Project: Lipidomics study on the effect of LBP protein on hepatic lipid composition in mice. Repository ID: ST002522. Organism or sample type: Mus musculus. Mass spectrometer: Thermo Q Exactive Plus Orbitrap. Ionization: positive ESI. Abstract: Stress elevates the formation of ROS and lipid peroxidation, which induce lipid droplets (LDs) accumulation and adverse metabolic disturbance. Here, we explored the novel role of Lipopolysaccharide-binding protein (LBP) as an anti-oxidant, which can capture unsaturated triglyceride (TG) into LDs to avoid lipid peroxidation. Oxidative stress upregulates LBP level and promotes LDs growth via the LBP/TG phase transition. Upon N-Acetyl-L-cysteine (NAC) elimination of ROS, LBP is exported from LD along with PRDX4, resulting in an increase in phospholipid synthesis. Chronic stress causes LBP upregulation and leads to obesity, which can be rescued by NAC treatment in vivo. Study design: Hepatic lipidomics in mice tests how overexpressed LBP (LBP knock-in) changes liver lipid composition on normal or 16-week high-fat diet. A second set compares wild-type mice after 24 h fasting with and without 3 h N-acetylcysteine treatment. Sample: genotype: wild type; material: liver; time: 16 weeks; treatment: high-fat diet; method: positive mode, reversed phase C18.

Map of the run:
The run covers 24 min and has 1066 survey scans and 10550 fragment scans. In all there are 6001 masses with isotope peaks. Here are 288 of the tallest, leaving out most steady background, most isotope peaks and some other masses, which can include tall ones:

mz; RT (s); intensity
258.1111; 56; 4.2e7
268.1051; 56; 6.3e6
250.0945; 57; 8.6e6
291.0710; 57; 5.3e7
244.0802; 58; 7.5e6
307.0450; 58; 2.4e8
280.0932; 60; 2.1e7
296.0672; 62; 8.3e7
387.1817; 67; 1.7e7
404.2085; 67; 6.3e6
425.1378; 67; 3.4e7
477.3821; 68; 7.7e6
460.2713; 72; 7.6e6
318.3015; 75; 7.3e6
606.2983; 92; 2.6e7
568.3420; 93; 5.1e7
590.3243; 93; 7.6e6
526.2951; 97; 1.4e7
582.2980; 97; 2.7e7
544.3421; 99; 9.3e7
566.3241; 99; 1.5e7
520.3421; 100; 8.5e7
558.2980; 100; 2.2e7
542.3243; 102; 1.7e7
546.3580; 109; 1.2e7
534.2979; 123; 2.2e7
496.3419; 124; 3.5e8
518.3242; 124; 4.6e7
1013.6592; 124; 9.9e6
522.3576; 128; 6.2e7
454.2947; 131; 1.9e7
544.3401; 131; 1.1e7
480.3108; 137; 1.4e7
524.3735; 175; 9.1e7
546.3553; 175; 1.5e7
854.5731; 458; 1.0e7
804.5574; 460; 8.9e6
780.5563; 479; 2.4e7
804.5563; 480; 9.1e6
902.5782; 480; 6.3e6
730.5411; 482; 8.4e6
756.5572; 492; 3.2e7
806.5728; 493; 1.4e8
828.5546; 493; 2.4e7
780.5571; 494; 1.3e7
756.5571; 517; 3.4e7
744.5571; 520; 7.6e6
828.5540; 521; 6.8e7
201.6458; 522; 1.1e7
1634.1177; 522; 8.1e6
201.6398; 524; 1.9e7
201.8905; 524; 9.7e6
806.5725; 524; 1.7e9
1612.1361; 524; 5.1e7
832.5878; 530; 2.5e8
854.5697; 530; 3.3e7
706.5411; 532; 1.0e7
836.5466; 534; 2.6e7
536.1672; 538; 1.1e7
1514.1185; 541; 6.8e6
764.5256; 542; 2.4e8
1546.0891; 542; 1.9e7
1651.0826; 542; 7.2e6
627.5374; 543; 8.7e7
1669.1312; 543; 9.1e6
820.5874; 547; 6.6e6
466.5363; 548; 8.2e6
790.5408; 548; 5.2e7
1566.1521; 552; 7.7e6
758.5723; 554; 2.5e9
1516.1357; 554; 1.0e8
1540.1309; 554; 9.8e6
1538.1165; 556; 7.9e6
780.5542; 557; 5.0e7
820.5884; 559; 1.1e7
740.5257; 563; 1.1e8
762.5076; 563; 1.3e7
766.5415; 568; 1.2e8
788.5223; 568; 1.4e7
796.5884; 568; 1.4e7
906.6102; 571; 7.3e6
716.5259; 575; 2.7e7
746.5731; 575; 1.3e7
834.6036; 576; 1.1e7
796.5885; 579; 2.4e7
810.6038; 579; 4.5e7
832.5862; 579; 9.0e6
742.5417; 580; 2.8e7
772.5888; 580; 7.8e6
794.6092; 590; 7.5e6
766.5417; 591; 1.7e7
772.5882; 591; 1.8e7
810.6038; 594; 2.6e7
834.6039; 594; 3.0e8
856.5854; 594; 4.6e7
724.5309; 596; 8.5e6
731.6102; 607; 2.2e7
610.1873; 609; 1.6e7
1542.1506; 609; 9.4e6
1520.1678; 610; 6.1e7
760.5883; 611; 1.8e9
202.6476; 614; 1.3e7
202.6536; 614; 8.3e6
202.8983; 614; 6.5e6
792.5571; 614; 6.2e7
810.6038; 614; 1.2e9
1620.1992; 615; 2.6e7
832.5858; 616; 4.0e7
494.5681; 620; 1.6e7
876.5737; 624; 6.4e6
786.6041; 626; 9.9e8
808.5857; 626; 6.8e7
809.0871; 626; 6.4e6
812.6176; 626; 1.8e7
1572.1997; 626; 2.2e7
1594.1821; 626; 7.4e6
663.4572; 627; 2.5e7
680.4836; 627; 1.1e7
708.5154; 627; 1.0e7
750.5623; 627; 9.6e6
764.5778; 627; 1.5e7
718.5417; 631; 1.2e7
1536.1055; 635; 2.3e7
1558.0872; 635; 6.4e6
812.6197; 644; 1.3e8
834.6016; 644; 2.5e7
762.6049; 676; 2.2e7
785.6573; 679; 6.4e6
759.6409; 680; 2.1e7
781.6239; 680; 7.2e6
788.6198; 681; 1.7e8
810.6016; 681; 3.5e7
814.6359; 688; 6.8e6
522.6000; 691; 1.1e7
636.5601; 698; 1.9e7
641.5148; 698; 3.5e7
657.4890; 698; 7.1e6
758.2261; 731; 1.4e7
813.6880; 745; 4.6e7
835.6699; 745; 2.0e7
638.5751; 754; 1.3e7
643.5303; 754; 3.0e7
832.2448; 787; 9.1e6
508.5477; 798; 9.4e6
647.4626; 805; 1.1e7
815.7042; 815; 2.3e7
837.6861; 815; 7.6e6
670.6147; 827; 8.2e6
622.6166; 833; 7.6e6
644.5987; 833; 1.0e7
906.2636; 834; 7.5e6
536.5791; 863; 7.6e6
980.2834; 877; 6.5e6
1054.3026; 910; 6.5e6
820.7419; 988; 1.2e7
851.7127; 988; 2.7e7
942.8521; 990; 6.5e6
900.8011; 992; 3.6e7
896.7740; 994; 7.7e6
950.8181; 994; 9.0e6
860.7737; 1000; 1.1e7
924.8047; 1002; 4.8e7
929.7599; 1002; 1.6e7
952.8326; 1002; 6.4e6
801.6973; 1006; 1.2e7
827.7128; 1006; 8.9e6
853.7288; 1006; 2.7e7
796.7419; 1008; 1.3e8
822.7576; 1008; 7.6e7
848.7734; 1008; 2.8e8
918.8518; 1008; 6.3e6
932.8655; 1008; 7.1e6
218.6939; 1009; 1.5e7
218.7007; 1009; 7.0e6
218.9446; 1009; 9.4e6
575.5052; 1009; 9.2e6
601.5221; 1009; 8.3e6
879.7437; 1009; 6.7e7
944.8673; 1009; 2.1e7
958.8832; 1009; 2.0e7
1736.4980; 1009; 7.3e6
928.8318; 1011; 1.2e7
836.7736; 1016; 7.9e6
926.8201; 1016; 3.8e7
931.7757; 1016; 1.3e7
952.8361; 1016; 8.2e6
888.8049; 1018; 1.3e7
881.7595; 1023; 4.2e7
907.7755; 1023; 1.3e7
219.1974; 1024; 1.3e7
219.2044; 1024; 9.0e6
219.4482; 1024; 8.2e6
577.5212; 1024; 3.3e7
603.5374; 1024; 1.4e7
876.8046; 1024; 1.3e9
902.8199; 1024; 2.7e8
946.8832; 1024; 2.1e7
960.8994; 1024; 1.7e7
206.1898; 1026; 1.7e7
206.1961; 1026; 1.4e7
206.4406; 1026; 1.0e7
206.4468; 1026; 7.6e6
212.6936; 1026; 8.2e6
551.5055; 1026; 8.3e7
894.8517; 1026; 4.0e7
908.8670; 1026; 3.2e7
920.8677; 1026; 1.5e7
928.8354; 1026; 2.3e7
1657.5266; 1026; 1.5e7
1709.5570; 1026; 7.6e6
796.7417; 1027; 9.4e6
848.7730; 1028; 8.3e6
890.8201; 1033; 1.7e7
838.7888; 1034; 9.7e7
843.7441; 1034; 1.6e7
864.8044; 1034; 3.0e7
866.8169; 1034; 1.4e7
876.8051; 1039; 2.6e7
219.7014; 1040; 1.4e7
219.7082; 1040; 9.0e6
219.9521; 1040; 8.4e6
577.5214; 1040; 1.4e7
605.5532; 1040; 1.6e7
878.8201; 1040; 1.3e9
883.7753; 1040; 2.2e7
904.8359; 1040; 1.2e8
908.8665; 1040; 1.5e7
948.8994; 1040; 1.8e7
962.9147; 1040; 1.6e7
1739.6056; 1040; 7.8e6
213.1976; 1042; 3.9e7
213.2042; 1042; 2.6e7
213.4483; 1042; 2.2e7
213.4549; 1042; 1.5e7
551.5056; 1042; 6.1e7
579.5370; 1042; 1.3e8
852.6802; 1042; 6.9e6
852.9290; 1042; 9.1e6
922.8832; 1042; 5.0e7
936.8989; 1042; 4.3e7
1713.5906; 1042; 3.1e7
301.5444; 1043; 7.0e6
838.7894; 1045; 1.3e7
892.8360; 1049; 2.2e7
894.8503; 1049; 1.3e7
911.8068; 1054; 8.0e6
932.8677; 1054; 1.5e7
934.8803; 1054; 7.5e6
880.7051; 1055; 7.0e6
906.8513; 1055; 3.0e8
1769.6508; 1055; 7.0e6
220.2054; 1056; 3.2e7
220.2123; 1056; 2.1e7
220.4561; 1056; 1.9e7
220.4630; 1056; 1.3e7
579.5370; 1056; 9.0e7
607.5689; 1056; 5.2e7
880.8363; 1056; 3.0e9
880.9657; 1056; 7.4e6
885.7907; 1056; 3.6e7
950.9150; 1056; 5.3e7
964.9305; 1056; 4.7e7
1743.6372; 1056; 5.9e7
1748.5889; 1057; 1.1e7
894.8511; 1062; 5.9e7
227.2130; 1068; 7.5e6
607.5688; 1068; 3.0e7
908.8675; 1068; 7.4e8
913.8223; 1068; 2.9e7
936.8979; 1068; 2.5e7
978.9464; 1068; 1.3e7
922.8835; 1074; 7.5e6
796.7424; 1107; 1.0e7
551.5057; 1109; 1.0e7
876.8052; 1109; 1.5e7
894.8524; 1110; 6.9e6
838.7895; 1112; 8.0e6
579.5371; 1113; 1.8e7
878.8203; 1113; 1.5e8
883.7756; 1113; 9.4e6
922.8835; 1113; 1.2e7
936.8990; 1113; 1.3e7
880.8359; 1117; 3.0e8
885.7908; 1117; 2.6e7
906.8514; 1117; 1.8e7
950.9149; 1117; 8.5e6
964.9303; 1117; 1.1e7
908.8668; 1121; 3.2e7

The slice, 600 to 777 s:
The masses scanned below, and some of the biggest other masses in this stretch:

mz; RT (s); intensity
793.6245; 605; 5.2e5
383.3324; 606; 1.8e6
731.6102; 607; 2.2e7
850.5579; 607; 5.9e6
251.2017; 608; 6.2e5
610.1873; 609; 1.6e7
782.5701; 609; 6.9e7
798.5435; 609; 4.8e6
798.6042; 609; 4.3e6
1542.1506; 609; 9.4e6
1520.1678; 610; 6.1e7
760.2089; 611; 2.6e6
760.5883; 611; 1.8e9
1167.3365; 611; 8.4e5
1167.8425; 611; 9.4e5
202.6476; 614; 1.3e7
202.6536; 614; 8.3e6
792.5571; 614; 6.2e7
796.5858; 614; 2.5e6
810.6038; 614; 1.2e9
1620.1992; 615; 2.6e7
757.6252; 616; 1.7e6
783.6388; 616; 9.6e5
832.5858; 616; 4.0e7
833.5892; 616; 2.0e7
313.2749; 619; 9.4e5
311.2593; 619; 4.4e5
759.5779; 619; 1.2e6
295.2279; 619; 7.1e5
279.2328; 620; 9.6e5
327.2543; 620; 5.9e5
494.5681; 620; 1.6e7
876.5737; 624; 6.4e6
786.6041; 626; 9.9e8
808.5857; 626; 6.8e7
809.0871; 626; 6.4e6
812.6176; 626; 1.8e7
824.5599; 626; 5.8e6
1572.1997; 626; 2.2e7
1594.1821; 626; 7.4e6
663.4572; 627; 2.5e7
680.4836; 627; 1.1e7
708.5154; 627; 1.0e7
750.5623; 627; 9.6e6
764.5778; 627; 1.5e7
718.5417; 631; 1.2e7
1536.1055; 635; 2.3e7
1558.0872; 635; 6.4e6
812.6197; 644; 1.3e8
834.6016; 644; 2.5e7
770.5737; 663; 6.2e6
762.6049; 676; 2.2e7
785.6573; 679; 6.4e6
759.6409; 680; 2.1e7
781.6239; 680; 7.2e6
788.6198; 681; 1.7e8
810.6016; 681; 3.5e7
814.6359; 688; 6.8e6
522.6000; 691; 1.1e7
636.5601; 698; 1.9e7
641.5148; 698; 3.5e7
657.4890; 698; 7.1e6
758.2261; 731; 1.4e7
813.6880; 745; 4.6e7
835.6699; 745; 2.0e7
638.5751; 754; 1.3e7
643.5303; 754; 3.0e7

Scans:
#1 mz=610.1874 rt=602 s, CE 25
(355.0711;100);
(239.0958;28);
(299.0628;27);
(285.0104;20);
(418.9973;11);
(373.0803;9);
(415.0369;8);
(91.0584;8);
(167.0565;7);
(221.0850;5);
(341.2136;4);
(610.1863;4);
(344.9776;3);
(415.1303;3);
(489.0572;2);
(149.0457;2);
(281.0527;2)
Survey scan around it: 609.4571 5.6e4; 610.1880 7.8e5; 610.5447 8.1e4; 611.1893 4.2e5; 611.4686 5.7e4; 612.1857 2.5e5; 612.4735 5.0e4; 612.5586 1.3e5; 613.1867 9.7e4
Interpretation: Likely siloxane background ion.

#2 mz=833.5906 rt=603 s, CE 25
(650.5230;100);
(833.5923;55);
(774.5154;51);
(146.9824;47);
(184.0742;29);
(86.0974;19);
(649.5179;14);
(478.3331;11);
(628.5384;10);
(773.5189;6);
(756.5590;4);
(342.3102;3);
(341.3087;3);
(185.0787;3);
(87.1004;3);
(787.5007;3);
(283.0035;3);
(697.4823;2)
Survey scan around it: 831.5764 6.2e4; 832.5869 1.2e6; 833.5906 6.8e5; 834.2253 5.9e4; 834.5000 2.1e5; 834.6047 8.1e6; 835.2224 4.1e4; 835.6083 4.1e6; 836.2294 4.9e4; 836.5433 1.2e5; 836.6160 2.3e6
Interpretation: [M+Na]+ of PC 38:4, C46H84NO8P. The selected precursor is its M+1 isotope peak.

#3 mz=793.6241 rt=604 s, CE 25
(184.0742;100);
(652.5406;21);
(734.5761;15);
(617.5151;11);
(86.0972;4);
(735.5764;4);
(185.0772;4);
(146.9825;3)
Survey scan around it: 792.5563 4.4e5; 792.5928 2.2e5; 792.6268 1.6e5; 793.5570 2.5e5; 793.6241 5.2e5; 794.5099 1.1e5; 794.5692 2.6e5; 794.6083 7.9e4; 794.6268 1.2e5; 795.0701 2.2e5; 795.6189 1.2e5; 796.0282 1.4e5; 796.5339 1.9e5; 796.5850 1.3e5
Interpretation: Ion C46H86N2O6P+, likely [M+H]+ of C46H85N2O6P; structure open.
Peak formulas, by exact mass:
- m/z 86.0972 C5H12N+
- m/z 184.0742 C5H15NO4P+
- m/z 734.5761 C43H79N2O5P+•

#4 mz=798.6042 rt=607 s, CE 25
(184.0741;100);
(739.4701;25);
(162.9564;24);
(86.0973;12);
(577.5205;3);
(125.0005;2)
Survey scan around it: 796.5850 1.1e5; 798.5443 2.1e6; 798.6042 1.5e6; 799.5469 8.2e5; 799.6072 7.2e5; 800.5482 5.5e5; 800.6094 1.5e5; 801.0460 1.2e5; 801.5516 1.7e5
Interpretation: Ion C45H85NO8P+, likely [M+H]+ of C45H84NO8P; structure open. Class: Glycerophospholipids.
Peak formulas, by exact mass:
- m/z 86.0973 C5H12N+
- m/z 184.0741 C5H15NO4P+

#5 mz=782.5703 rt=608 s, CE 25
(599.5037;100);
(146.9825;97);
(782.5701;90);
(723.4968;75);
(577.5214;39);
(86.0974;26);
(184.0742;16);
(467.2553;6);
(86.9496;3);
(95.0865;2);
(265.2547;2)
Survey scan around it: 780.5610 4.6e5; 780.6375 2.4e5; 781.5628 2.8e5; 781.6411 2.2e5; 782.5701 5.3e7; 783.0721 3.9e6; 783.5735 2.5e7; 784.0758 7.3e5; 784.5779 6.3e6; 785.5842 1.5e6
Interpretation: Ion formula C42H82NNaO8P+; adduct and structure open. Class: Glycerophospholipids.
Peak formulas, by exact mass:
- m/z 86.0974 C5H12N+
- m/z 146.9825 C2H5NaO4P+
- m/z 467.2553 C23H41NaO6P+
- m/z 599.5037 C37H68NaO4+
- m/z 723.4968 C39H73NaO8P+
- m/z 782.5701 C42H82NNaO8P+ precursor

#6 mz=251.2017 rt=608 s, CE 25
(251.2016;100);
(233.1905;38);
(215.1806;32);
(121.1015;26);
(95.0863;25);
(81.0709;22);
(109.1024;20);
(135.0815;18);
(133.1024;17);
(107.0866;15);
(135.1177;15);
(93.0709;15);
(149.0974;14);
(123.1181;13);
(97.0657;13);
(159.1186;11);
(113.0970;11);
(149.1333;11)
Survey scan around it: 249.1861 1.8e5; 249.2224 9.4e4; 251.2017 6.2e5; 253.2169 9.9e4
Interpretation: Ion formula C16H27O2+; adduct and structure open.
Peak formulas, by exact mass:
- m/z 81.0709 C6H9+
- m/z 93.0709 C7H9+
- m/z 95.0863 C7H11+
- m/z 97.0657 C6H9O+
- m/z 107.0866 C8H11+
- m/z 109.1024 C8H13+
- m/z 113.0970 C7H13O+
- m/z 121.1015 C9H13+
- m/z 123.1181 C9H15+
- m/z 133.1024 C10H13+
- m/z 135.0815 C9H11O+
- m/z 135.1177 C10H15+
- m/z 149.0974 C10H13O+
- m/z 149.1333 C11H17+
- m/z 215.1806 C16H23+
- m/z 251.2016 C16H27O2+ precursor

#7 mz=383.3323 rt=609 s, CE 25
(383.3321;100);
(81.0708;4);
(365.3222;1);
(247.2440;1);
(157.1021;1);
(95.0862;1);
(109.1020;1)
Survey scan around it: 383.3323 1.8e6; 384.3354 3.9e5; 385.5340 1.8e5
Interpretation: [M+H]+ of C27H42O; best candidate, uncertain: 3,5-cholestadien-7-one, CC(C)CCCC(C)C1CCC2C3C(=O)C=C4C=CCCC4(C)C3CCC12C. Class: Steroids and steroid derivatives.
Structure candidates, most likely first:
- 3,5-cholestadien-7-one, CC(C)CCCC(C)C1CCC2C3C(=O)C=C4C=CCCC4(C)C3CCC12C as [M+H]+ 0.51
- CC(C)CCCC(C)C1CCC2C3=CC=C4CC(=O)CCC4(C)C3CCC21C as [M+H]+ 0.13
- 7-Oxocholesterol, CC(C)CCCC(C)C1CCC2C3C(=O)C=C4CC(O)CCC4(C)C3CCC12C as [M+H-H2O]+ 0.04
- CC(C)CCCC(C)C1CCC2C3C(C=O)=C4C=CCCC4(C)C3CCC12C as [M+H]+ 0.04
- other 0.28
Peak formulas, by exact mass:
- m/z 81.0708 C6H9+
- m/z 95.0862 C7H11+
- m/z 109.1020 C8H13+
- m/z 157.1021 C12H13+
- m/z 247.2440 C18H31+
- m/z 365.3222 C27H41+
- m/z 383.3321 C27H43O+ precursor

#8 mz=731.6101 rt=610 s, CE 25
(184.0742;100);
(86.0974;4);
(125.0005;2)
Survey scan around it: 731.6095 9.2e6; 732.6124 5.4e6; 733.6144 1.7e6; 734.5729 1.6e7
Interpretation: Ion formula C41H84N2O6P+; adduct and structure open. Class: Sphingolipids.
Peak formulas, by exact mass:
- m/z 86.0974 C5H12N+
- m/z 184.0742 C5H15NO4P+

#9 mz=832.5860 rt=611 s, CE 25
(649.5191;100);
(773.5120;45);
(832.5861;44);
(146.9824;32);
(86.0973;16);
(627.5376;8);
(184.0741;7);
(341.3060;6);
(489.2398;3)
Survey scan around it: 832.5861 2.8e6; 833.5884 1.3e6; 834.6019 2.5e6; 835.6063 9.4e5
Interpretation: Ion formula C46H84NNaO8P+; adduct and structure open.

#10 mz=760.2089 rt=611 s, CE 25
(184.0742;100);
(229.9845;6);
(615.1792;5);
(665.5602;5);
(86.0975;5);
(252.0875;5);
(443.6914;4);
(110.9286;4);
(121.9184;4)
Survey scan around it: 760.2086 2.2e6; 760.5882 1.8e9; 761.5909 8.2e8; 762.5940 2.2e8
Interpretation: Likely multiply charged ion. Another ion of the same compound would help confirm this. The spectrum may be mixed.

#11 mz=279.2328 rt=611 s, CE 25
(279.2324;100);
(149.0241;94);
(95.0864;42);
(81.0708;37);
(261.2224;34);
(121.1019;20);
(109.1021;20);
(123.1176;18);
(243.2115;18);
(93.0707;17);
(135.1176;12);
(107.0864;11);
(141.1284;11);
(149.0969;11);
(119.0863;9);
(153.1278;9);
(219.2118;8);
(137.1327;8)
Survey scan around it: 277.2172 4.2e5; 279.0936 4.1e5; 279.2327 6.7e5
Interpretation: Ion formula C18H31O2+; adduct and structure open. Class: Fatty Acyls.
Peak formulas, by exact mass:
- m/z 81.0708 C6H9+
- m/z 93.0707 C7H9+
- m/z 95.0864 C7H11+
- m/z 107.0864 C8H11+
- m/z 109.1021 C8H13+
- m/z 119.0863 C9H11+
- m/z 121.1019 C9H13+
- m/z 123.1176 C9H15+
- m/z 135.1176 C10H15+
- m/z 137.1327 C10H17+
- m/z 141.1284 C9H17O+
- m/z 149.0969 C10H13O+
- m/z 153.1278 C10H17O+
- m/z 219.2118 C16H27+
- m/z 261.2224 C18H29O+
- m/z 279.2324 C18H31O2+ precursor

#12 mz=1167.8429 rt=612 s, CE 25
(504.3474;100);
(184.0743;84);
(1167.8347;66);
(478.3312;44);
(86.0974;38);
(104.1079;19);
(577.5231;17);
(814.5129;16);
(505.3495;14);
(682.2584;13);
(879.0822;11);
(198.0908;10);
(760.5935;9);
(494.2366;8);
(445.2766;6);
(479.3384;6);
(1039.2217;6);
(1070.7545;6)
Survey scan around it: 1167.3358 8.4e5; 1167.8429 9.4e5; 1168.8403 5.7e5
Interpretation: Fragments with one fitting formula: 104.1079 C5H14NO+, 86.0974 C5H12N+. Often a marker: 104.1079 (choline); isomers are possible. No confident formula. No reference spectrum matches.

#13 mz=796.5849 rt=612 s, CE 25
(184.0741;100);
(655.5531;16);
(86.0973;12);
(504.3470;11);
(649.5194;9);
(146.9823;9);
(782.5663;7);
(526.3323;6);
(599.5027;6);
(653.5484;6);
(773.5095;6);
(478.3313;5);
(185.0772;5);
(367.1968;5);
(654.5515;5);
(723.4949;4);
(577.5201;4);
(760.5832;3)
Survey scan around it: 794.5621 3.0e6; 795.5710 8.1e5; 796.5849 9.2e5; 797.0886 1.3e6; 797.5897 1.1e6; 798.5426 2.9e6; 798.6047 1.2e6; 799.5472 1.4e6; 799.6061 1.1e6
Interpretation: Likely multiply charged ion. Another ion of the same compound would help confirm this.

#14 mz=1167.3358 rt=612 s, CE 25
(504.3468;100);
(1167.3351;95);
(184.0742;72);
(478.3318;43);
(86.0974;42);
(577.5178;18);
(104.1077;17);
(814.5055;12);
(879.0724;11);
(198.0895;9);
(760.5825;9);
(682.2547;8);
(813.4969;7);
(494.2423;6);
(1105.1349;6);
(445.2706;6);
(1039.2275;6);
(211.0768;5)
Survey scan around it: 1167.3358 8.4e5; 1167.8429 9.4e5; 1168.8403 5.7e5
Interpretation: Fragments with one fitting formula: 104.1077 C5H14NO+, 86.0974 C5H12N+. Often a marker: 104.1077 (choline); isomers are possible. No confident formula. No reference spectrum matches.

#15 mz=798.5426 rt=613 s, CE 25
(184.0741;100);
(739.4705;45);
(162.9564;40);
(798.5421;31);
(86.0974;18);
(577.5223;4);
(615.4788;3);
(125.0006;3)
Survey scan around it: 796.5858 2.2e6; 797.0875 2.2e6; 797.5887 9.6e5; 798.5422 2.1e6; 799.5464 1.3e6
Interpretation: Comes out with scan 5, and the two masses fit one molecule, C42H82NO8P, as [M+Na]+ there and [M+K]+ here. The ion is then C42H82KNO8P+.
Peak formulas, by exact mass:
- m/z 86.0974 C5H12N+
- m/z 162.9564 C2H5KO4P+
- m/z 739.4705 C39H73KO8P+
- m/z 798.5421 C42H82KNO8P+ precursor

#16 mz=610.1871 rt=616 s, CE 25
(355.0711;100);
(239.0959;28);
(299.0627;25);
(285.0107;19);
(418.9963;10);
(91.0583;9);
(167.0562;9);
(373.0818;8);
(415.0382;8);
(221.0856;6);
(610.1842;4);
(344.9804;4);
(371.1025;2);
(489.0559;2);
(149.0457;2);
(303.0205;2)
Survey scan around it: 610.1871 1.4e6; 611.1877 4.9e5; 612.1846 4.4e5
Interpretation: Likely siloxane background ion.

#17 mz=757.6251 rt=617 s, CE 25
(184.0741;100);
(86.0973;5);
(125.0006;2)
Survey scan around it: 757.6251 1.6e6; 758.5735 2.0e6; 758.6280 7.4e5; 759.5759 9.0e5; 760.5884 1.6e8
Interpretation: [M+H]+ of SM 38:2;O2, C43H85N2O6P.
Peak formulas, by exact mass:
- m/z 86.0973 C5H12N+
- m/z 184.0741 C5H15NO4P+

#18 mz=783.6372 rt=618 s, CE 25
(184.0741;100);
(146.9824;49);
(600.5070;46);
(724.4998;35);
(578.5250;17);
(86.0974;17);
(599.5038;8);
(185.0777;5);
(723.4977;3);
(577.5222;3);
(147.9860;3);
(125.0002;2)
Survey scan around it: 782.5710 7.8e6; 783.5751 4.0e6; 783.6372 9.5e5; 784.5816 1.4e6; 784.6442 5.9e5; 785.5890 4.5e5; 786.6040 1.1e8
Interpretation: Probably SM 40:3;O2, C45H87N2O6P, as [M+H]+. A better scan would help confirm this. The spectrum may be mixed.
Peak formulas, by exact mass:
- m/z 86.0974 C5H12N+
- m/z 184.0741 C5H15NO4P+

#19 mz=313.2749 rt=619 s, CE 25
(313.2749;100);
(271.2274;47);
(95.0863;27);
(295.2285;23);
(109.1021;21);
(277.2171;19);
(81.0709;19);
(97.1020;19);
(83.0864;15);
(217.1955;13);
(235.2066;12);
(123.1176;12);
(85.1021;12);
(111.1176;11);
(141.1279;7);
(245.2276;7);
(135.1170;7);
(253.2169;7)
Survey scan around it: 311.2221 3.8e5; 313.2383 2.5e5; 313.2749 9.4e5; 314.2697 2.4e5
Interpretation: Ion formula C19H37O3+; adduct and structure open.
Peak formulas, by exact mass:
- m/z 81.0709 C6H9+
- m/z 83.0864 C6H11+
- m/z 85.1021 C6H13+
- m/z 95.0863 C7H11+
- m/z 97.1020 C7H13+
- m/z 109.1021 C8H13+
- m/z 111.1176 C8H15+
- m/z 123.1176 C9H15+
- m/z 135.1170 C10H15+
- m/z 141.1279 C9H17O+
- m/z 235.2066 C16H27O+
- m/z 245.2276 C18H29+
- m/z 313.2749 C19H37O3+ precursor

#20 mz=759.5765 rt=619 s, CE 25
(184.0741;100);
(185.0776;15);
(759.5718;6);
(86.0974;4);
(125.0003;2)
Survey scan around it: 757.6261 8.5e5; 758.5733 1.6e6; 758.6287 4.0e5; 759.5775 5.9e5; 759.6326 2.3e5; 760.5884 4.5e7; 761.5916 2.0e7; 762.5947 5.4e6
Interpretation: Tentatively the lipid PC 34:2 (C42H80NO8P, [M+H]+). The selected precursor is its M+1 isotope peak.

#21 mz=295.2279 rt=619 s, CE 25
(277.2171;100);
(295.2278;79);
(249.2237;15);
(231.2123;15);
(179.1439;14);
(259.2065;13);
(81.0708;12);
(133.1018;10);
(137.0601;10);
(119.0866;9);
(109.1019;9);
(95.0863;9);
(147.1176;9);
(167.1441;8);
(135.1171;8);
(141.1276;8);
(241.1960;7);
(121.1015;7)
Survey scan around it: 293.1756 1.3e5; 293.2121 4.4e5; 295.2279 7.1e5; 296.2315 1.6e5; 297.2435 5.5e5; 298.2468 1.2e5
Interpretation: Ion C18H31O3+, likely [M+H]+ of C18H30O3; structure open.

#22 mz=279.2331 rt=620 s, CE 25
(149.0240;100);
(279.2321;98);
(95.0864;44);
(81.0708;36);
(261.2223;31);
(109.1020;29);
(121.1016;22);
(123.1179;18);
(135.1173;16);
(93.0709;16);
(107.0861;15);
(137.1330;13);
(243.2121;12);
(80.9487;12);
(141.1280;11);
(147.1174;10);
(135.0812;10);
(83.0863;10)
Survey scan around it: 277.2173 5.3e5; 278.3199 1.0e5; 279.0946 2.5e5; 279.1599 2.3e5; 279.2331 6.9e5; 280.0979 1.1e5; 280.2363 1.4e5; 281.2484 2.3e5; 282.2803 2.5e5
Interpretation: Ion formula C18H31O2+; adduct and structure open. Class: Fatty Acyls.
Peak formulas, by exact mass:
- m/z 81.0708 C6H9+
- m/z 83.0863 C6H11+
- m/z 93.0709 C7H9+
- m/z 95.0864 C7H11+
- m/z 107.0861 C8H11+
- m/z 109.1020 C8H13+
- m/z 121.1016 C9H13+
- m/z 123.1179 C9H15+
- m/z 135.0812 C9H11O+
- m/z 135.1173 C10H15+
- m/z 137.1330 C10H17+
- m/z 141.1280 C9H17O+
- m/z 147.1174 C11H15+
- m/z 243.2121 C18H27+
- m/z 279.2321 C18H31O2+ precursor

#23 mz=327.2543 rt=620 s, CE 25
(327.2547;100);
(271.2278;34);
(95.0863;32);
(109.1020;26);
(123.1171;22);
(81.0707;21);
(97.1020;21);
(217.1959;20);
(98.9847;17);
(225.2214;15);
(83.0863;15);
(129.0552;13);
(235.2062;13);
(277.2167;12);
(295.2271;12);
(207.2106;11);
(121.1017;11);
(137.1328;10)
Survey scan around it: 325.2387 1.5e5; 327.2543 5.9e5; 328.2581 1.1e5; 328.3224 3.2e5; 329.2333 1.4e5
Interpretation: Ion formula C19H35O4+; adduct and structure open.
Peak formulas, by exact mass:
- m/z 81.0707 C6H9+
- m/z 83.0863 C6H11+
- m/z 95.0863 C7H11+
- m/z 97.1020 C7H13+
- m/z 109.1020 C8H13+
- m/z 121.1017 C9H13+
- m/z 123.1171 C9H15+
- m/z 129.0552 C6H9O3+
- m/z 137.1328 C10H17+
- m/z 217.1959 C16H25+
- m/z 327.2547 C19H35O4+ precursor

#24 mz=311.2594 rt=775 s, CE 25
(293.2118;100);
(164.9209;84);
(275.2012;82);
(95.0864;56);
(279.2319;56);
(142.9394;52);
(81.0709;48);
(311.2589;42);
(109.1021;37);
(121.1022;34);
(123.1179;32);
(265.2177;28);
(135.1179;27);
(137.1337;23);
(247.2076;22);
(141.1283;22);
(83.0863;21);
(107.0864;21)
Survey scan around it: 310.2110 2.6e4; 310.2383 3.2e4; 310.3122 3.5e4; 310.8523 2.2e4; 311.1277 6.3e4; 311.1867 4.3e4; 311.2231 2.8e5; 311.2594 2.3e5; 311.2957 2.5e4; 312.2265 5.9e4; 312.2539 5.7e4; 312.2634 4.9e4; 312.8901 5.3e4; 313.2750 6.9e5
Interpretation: Ion formula C19H35O3+; adduct and structure open. Possibly formed in the source. The spectrum may be mixed.
Peak formulas, by exact mass:
- m/z 81.0709 C6H9+
- m/z 83.0863 C6H11+
- m/z 95.0864 C7H11+
- m/z 107.0864 C8H11+
- m/z 109.1021 C8H13+
- m/z 121.1022 C9H13+
- m/z 123.1179 C9H15+
- m/z 135.1179 C10H15+
- m/z 137.1337 C10H17+
- m/z 141.1283 C9H17O+
- m/z 247.2076 C17H27O+
- m/z 265.2177 C17H29O2+
- m/z 311.2589 C19H35O3+ precursor

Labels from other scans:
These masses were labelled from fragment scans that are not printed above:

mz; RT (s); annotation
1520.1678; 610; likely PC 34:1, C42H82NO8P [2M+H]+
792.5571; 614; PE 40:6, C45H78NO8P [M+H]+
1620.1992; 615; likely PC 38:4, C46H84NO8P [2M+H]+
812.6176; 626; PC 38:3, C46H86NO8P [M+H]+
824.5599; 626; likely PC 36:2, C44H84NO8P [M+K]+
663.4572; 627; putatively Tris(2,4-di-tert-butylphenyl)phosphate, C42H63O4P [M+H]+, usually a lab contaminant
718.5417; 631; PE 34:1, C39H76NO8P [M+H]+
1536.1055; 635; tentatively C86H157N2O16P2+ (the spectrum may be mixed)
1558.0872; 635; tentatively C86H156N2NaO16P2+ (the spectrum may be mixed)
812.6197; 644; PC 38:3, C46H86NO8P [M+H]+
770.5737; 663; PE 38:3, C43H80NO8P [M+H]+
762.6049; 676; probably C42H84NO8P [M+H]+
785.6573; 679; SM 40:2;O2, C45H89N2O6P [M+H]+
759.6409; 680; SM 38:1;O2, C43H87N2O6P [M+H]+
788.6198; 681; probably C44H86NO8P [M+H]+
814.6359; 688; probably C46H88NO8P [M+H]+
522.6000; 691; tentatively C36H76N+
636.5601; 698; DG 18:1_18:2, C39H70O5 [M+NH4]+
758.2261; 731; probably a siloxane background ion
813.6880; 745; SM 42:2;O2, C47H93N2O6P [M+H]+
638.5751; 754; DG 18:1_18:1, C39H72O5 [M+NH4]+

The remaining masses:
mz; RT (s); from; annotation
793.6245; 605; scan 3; probably C46H85N2O6P [M+H]+
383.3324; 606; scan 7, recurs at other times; tentatively 3,5-cholestadien-7-one, C27H42O [M+H]+ (perhaps background, or a peak's tail)
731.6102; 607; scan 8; C41H84N2O6P+
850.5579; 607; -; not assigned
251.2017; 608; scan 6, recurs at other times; C16H27O2+ (perhaps background, or a peak's tail)
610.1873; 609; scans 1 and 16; probably a siloxane background ion
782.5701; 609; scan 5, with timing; probably [M+Na]+ of the molecule that gives 1520.1678 (likely PC 34:1)
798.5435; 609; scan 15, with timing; probably [M+K]+ of the molecule that gives 1520.1678 (likely PC 34:1)
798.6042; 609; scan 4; probably C45H84NO8P [M+H]+
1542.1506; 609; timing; probably [2M+Na]+ of the molecule that gives 1520.1678 (likely PC 34:1)
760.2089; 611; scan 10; probably a multiply charged ion
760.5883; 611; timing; probably [M+H]+ of the molecule that gives 1520.1678 (likely PC 34:1)
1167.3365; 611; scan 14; not assigned
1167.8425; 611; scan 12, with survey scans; probably an isotope peak of 1167.3365
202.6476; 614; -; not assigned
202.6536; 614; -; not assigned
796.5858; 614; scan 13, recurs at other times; probably a multiply charged ion (perhaps background, or a peak's tail)
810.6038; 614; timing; probably [M+H]+ of the molecule that gives 1620.1992 (likely PC 38:4)
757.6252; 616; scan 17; SM 38:2;O2, C43H85N2O6P [M+H]+
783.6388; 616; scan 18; likely SM 40:3;O2, C45H87N2O6P [M+H]+ (the spectrum may be mixed)
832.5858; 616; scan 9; probably C46H84NNaO8P+
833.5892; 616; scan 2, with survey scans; probably an isotope peak of 832.5858
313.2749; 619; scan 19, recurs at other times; C19H37O3+ (perhaps background, or a peak's tail)
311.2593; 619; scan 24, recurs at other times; probably C19H35O3+ (the spectrum may be mixed) (perhaps background, or a peak's tail)
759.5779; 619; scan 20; perhaps an isotope peak of C42H81NO8P+
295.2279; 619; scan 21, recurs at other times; probably C18H30O3 [M+H]+ (perhaps background, or a peak's tail)
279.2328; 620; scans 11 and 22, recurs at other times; C18H31O2+ (perhaps background, or a peak's tail)
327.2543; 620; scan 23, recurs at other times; C19H35O4+ (perhaps background, or a peak's tail)
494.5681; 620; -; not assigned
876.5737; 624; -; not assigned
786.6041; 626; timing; probably [M+H]+ of the molecule that gives 824.5599 (likely PC 36:2)
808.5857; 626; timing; probably [M+Na]+ of the molecule that gives 824.5599 (likely PC 36:2)
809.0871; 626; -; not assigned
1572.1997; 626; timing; probably [2M+H]+ of the molecule that gives 824.5599 (likely PC 36:2)
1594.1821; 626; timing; probably [2M+Na]+ of the molecule that gives 824.5599 (likely PC 36:2)
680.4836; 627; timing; probably [M+NH4]+ of the molecule that gives 663.4572 (putatively Tris(2,4-di-tert-butylphenyl)phosphate), usually a lab contaminant
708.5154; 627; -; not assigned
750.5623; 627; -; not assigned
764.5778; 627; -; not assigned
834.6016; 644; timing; probably [M+Na]+ of the molecule that gives 812.6197 (PC 38:3)
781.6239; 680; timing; probably [M+Na]+ of the molecule that gives 759.6409 (SM 38:1;O2)
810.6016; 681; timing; probably [M+Na]+ of the molecule that gives 788.6198 (C44H86NO8P)
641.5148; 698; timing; probably [M+Na]+ of the molecule that gives 636.5601 (DG 18:1_18:2)
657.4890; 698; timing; probably [M+K]+ of the molecule that gives 636.5601 (DG 18:1_18:2)
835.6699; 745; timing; probably [M+Na]+ of the molecule that gives 813.6880 (SM 42:2;O2)
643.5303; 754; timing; probably [M+Na]+ of the molecule that gives 638.5751 (DG 18:1_18:1)

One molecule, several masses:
- At 610 s, 5 masses probably come from one molecule, likely PC 34:1 (C42H82NO8P): 1520.1678 [2M+H]+, 760.5883 [M+H]+, 782.5701 [M+Na]+, 798.5435 [M+K]+ and 1542.1506 [2M+Na]+.
- At 615 s, 2 masses probably come from one molecule, likely PC 38:4 (C46H84NO8P): 1620.1992 [2M+H]+ and 810.6038 [M+H]+.
- At 626 s, 5 masses probably come from one molecule, likely PC 36:2 (C44H84NO8P): 824.5599 [M+K]+, 786.6041 [M+H]+, 808.5857 [M+Na]+, 1572.1997 [2M+H]+ and 1594.1821 [2M+Na]+.
- At 627 s, 2 masses probably come from one molecule, putatively Tris(2,4-di-tert-butylphenyl)phosphate (C42H63O4P), usually a lab contaminant: 663.4572 [M+H]+ and 680.4836 [M+NH4]+.
- At 644 s, 2 masses probably come from one molecule, PC 38:3 (C46H86NO8P): 812.6197 [M+H]+ and 834.6016 [M+Na]+.
- At 680 s, 2 masses probably come from one molecule, SM 38:1;O2 (C43H87N2O6P): 759.6409 [M+H]+ and 781.6239 [M+Na]+.
- At 681 s, 2 masses probably come from one molecule, C44H86NO8P: 788.6198 [M+H]+ and 810.6016 [M+Na]+.
- At 698 s, 3 masses probably come from one molecule, DG 18:1_18:2 (C39H70O5): 636.5601 [M+NH4]+, 641.5148 [M+Na]+ and 657.4890 [M+K]+.
- At 745 s, 2 masses probably come from one molecule, SM 42:2;O2 (C47H93N2O6P): 813.6880 [M+H]+ and 835.6699 [M+Na]+.
- At 754 s, 2 masses probably come from one molecule, DG 18:1_18:1 (C39H72O5): 638.5751 [M+NH4]+ and 643.5303 [M+Na]+.